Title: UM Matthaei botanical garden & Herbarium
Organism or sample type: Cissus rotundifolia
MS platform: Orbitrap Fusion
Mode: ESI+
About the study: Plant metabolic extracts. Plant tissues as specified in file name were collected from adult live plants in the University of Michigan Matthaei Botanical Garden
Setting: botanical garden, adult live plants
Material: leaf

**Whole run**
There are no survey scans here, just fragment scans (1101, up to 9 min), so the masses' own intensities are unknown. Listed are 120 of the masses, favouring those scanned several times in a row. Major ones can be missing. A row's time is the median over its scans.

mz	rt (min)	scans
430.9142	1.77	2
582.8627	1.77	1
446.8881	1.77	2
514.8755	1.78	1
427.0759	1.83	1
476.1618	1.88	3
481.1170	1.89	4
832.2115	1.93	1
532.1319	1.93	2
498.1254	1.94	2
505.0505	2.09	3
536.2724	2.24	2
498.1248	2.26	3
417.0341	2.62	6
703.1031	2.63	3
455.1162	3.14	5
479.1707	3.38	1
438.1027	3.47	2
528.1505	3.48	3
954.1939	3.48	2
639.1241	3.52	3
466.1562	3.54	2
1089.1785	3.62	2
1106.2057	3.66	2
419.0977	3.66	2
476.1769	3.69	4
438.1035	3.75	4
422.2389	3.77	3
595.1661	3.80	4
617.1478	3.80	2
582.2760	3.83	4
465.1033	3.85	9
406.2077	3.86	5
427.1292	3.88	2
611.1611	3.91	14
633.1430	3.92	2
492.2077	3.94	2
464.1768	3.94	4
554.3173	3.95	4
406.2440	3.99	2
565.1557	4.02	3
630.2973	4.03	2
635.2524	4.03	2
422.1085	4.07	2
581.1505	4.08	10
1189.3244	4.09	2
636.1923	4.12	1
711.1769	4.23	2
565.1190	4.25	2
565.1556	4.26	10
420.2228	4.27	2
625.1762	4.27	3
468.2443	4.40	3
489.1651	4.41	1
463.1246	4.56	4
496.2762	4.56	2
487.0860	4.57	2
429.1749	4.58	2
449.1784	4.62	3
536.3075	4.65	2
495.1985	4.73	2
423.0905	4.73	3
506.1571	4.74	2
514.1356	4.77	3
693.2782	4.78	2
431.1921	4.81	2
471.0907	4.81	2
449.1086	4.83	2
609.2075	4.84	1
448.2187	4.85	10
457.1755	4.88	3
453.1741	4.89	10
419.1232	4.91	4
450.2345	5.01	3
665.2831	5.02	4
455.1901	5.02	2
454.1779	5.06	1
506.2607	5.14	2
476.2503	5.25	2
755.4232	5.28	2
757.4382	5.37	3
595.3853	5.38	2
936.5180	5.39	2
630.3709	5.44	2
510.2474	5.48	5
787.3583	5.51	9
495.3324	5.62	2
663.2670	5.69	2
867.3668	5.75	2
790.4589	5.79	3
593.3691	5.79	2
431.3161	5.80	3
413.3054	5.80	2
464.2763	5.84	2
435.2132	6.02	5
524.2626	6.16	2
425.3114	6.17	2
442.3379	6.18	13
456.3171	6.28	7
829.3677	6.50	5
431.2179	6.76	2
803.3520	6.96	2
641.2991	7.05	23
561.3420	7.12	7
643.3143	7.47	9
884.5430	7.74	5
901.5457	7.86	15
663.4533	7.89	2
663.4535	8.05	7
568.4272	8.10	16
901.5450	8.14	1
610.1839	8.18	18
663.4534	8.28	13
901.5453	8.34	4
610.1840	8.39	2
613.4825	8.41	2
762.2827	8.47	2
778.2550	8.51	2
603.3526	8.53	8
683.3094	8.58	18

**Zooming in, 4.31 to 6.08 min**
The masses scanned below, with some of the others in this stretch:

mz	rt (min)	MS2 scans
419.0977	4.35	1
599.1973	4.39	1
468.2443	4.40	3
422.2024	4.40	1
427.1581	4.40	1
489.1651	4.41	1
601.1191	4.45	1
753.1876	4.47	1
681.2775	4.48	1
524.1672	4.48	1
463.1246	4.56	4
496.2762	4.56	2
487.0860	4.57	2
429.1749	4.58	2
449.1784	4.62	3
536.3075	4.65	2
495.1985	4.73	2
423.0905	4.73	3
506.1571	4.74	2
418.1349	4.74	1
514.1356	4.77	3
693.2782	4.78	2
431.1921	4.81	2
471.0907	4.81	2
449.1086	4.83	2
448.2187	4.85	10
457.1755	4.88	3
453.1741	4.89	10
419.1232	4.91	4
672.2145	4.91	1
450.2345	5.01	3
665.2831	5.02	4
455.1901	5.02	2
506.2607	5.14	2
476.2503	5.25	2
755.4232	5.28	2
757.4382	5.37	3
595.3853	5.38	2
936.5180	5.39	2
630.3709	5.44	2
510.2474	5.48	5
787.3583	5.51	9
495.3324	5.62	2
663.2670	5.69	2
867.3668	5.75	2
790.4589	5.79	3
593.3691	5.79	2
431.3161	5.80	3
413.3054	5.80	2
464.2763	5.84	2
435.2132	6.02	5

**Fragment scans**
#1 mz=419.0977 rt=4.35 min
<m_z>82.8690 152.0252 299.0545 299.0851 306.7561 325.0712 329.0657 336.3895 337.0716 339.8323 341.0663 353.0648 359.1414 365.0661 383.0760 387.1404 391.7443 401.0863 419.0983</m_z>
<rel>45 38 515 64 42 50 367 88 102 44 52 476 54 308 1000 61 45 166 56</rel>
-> Ion formula C20H19O10+; adduct and structure open. Estimated probability 1.00. Likely class: Flavonoids.

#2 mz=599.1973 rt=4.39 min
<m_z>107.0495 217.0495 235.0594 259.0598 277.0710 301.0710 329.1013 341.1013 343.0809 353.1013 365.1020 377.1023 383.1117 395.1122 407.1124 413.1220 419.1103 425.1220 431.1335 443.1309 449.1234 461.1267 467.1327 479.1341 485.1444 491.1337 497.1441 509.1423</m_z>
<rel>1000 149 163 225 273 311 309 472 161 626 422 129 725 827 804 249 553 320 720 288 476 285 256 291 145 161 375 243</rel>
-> Tentatively Phloretin + C-Hex, C-Hex, O=C(CCc1ccc(O)cc1)c1c(O)c(C2OC(CO)C(O)C(O)C2O)c(O)c(C2OC(CO)C(O)C(O)C2O)c1O (C27H34O15, [M+H]+).

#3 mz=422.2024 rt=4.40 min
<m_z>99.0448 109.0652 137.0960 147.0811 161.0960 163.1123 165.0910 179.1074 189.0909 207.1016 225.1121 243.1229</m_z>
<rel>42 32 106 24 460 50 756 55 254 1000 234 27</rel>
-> Assigned ions: 225.1121 C12H17O4+, 207.1016 C12H15O3+, 189.0909 C12H13O2+, 165.0910 C10H13O2+, 161.0960 C11H13O+, 137.0960 C9H13O+. Level 3: related to the [M+NH4]+ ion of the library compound, CC1=C(COC2OC(CO)C(O)C(O)C2O)C(C(CO)C(=O)O)CC1, with +C2H2O (+42.0106 Da). Likely C18H28O10, observed as [M+NH4]+. The scaffold is a hypothesis.

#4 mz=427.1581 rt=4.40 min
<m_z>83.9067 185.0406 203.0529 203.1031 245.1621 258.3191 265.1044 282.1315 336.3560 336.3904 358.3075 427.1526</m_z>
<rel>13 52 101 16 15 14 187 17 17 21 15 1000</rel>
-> Elutes with scan 3, and together they fit one molecule, C18H28O10, as [M+NH4]+ there and [M+Na]+ here. From this scan alone: Mass differences fit C6H10O5 to 265.1044.

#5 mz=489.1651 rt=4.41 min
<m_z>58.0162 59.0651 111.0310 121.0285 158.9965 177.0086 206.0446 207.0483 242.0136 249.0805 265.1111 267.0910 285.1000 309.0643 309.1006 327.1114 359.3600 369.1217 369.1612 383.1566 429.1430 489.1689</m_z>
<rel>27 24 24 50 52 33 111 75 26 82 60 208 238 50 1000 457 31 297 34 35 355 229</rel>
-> Candidate ion formulas, none certain: C19H29N4O9S+, score 0.14. Mass differences fit C2H4O2 to 429.1430, C6H10O5 to 327.1114, C6H12O6 to 309.1006.

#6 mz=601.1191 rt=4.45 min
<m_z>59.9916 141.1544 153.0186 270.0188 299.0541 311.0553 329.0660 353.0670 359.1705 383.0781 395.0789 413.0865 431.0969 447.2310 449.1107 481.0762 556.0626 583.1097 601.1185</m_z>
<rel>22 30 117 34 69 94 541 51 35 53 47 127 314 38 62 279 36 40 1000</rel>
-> [M+H]+ of C28H24O15; a weak lead is O=C(OC1C(c2c(O)cc(O)c3c(=O)cc(-c4ccc(O)c(O)c4)oc23)OC(CO)C(O)C1O)c1cc(O)c(O)c(O)c1 or something close to it. Estimated probability 0.52.
Structure candidates for C28H24O15 [M+H]+, most likely first:
O=C(OC1C(c2c(O)cc(O)c3c(=O)cc(-c4ccc(O)c(O)c4)oc23)OC(CO)C(O)C1O)c1cc(O)c(O)c(O)c1: 31%
2''-O-Galloylisoorientin, O=C(OC1C(c2c(O)cc3oc(-c4ccc(O)c(O)c4)cc(=O)c3c2O)OC(CO)C(O)C1O)c1cc(O)c(O)c(O)c1: 5%
not listed: 64%

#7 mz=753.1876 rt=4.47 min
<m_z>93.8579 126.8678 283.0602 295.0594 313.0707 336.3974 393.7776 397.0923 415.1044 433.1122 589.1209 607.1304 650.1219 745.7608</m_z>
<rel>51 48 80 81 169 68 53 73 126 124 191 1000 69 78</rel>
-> Tentative composition C33H37O20+. Estimated probability 0.76.

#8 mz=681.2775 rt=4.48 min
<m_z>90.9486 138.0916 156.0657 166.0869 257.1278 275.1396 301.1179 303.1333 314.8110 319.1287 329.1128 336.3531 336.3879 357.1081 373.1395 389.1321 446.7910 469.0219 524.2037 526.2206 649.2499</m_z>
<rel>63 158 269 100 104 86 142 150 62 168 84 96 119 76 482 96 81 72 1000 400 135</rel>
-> Tentative composition C34H41N4O11+. A better scan would help confirm this. Estimated probability 0.71.

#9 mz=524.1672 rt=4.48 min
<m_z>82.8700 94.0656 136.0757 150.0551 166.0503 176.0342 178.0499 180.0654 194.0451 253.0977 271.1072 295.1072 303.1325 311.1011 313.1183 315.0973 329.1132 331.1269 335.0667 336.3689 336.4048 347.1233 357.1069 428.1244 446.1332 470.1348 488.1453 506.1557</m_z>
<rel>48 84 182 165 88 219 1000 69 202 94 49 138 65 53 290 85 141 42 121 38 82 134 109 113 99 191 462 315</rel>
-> Tentative composition C26H26N3O9+. Estimated probability 0.70.

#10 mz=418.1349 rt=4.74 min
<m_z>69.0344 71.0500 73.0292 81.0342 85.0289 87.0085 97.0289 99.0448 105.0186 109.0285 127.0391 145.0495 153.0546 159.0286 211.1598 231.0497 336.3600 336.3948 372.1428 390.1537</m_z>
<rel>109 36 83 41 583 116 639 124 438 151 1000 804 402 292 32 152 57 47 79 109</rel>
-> Assigned product ions: 153.0546 C8H9O3+, 145.0495 C6H9O4+, 127.0391 C6H7O3+, 105.0186 C3H5O4+, 97.0289 C5H5O2+, 85.0289 C4H5O2+. Ion formula C17H24NO11+; adduct and structure open. Estimated probability 1.00.

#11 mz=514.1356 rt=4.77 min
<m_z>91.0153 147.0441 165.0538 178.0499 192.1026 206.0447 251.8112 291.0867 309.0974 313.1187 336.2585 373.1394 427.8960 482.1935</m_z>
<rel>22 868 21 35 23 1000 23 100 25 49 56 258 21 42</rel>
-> C25H24NO11+; most likely C25H23NO11 as [M+H]+. No structure assigned. Estimated probability 0.98.

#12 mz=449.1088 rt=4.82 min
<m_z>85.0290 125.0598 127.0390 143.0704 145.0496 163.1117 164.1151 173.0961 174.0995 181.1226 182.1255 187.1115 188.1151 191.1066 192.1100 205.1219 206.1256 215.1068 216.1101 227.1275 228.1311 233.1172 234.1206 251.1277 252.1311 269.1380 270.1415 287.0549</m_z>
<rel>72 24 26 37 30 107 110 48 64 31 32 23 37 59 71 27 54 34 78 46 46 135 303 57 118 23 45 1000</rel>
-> Ion formula C21H21O11+; adduct and structure open. Estimated probability 1.00.

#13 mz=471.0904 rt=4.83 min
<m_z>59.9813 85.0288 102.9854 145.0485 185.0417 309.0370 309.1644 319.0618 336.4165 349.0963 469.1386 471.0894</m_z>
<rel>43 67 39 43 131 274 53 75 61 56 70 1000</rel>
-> Fragment formulas: 319.0618 C19H11O5+, 309.0370 C15H10NaO6+, 185.0417 C6H10NaO5+. Ion formula C21H20NaO11+; adduct and structure open. Estimated probability 0.95.

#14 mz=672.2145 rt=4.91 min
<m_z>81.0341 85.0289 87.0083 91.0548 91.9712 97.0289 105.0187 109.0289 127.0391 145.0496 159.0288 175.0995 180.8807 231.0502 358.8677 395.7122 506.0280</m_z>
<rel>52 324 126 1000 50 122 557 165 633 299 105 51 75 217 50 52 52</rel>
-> Fragment formulas: 127.0391 C6H7O3+, 105.0187 C3H5O4+, 91.0548 C7H7+. C29H38NO17+; most likely C29H34O17 as [M+NH4]+. No structure assigned. Estimated probability 0.99.

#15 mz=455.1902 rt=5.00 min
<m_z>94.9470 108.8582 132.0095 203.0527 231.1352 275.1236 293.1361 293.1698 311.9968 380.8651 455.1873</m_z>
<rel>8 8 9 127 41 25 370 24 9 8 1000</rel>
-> C20H32NaO10+; most likely C20H32O10 as [M+Na]+. No structure assigned. Estimated probability 0.99.

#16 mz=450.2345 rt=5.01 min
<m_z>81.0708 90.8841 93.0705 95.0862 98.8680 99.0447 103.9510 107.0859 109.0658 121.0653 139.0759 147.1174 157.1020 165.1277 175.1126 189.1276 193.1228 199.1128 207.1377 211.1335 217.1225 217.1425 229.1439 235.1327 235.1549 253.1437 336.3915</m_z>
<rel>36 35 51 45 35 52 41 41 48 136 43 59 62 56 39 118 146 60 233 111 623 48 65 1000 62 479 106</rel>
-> Comes out with scan 15, and the two masses fit one molecule, C20H32O10, as [M+Na]+ there and [M+NH4]+ here. So this ion is probably C20H36NO10+.

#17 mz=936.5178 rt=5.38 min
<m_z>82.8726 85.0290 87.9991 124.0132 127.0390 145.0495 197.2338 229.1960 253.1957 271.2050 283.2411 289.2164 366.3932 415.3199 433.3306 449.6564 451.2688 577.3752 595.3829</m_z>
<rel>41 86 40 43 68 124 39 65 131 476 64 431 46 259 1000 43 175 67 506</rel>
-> Assigned ions: 595.3829 C33H55O9+, 433.3306 C27H45O4+, 289.2164 C19H29O2+, 271.2050 C19H27O+. [M+NH4]+ of C45H74O19; a weak lead is CC1CCC2(OC1)OC1CC3C4CCC5CC(OC6OC(CO)C(OC7OC(CO)C(O)C(O)C7OC7OC(CO)C(O)C(O)C7O)C(O)C6O)C(O)CC5(C)C4CCC3(C)C1C2C or something close to it. Estimated probability 0.52.

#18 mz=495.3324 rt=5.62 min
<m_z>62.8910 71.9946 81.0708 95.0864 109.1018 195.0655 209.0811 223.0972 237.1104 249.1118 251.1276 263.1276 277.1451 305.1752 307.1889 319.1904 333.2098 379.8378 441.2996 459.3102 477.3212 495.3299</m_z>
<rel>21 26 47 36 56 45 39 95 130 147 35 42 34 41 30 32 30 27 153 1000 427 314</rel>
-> Assigned product ions: 477.3212 C28H45O6+, 459.3102 C28H43O5+, 441.2996 C28H41O4+, 249.1118 C14H17O4+. Ion formula C28H47O7+; adduct and structure open. Estimated probability 0.99.

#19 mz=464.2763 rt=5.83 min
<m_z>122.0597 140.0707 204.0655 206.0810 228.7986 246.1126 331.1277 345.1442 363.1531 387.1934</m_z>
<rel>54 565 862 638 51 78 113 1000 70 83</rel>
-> Candidate ion formulas, none certain: C24H38N3O6+, score 0.19. By mass alone: 140.0707 C7H10NO2+.

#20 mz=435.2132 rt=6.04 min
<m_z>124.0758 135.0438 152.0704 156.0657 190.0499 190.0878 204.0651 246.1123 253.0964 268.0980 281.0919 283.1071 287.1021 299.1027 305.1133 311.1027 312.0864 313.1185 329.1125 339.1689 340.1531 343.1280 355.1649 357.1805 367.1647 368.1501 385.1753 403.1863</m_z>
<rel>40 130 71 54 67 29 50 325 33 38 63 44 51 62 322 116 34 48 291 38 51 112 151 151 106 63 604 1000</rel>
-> Candidate ion formulas, none certain: C22H31N2O7+, score 0.35. Mass differences fit CH4O to 403.1863. By mass alone: 156.0657 C7H10NO3+, 152.0704 C8H10NO2+.

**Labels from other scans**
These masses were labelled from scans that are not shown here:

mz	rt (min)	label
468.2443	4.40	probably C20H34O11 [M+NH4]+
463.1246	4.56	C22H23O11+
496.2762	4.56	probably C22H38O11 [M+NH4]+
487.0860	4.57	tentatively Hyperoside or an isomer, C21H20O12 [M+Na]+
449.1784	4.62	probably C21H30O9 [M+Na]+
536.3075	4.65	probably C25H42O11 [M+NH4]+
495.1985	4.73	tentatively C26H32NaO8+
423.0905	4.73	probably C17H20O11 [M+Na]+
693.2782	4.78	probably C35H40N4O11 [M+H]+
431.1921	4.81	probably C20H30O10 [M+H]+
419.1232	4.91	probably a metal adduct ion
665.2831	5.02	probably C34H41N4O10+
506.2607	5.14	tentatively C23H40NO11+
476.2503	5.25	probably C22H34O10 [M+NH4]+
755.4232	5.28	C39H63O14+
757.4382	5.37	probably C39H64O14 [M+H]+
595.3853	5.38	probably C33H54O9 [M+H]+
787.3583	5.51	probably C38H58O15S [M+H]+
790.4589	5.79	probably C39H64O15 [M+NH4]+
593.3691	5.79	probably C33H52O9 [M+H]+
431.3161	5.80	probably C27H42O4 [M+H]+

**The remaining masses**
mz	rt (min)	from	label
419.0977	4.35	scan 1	C20H19O10+
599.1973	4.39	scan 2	tentatively Phloretin + C-Hex, C-Hex, C27H34O15 [M+H]+
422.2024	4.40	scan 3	probably C18H28O10 [M+NH4]+
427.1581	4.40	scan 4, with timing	probably [M+Na]+ of the molecule that gives 422.2024 (C18H28O10)
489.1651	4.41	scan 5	unknown
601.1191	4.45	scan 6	tentatively O=C(OC1C(c2c(O)cc(O)c3c(=O)cc(-c4ccc(O)c(O)c4)oc23)OC(CO)C(O)C1O)c1cc(O)c(O)c(O)c1 or an isomer, C28H24O15 [M+H]+
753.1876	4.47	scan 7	tentatively C33H37O20+
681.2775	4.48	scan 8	tentatively C34H41N4O11+
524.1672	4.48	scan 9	tentatively C26H26N3O9+
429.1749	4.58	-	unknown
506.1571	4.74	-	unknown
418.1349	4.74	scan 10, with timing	probably [M+NH4]+ of the molecule that gives 423.0905 (C17H20O11)
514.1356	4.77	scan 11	probably C25H23NO11 [M+H]+
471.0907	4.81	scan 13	C21H20NaO11+
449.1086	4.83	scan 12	C21H21O11+
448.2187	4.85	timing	probably [M+NH4]+ of the molecule that gives 431.1921 (C20H30O10)
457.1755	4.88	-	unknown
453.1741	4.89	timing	probably [M+Na]+ of the molecule that gives 431.1921 (C20H30O10)
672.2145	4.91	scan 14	probably C29H34O17 [M+NH4]+
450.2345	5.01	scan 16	probably C20H32O10 [M+NH4]+
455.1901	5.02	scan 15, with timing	probably [M+Na]+ of the molecule that gives 450.2345 (C20H32O10)
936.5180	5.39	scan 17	tentatively CC1CCC2(OC1)OC1CC3C4CCC5CC(OC6OC(CO)C(OC7OC(CO)C(O)C(O)C7OC7OC(CO)C(O)C(O)C7O)C(O)C6O)C(O)CC5(C)C4CCC3(C)C1C2C or an isomer, C45H74O19 [M+NH4]+
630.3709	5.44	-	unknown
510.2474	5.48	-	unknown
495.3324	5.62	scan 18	C28H47O7+
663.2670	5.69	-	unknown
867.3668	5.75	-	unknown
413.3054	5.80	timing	probably [M+H-H2O]+ of the molecule that gives 431.3161 (C27H42O4)
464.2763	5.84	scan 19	unknown
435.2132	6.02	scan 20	unknown

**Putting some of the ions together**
- At 4.40 min, 2 masses probably come from one molecule, C18H28O10: 422.2024 [M+NH4]+ and 427.1581 [M+Na]+.
- At 4.73 min, 2 masses probably come from one molecule, C17H20O11: 423.0905 [M+Na]+ and 418.1349 [M+NH4]+.
- At 4.81 min, 3 masses probably come from one molecule, C20H30O10: 431.1921 [M+H]+, 453.1741 [M+Na]+ and 448.2187 [M+NH4]+.
- At 5.01 min, 2 masses probably come from one molecule, C20H32O10: 450.2345 [M+NH4]+ and 455.1901 [M+Na]+.
- At 5.80 min, 2 masses probably come from one molecule, C27H42O4: 431.3161 [M+H]+ and 413.3054 [M+H-H2O]+.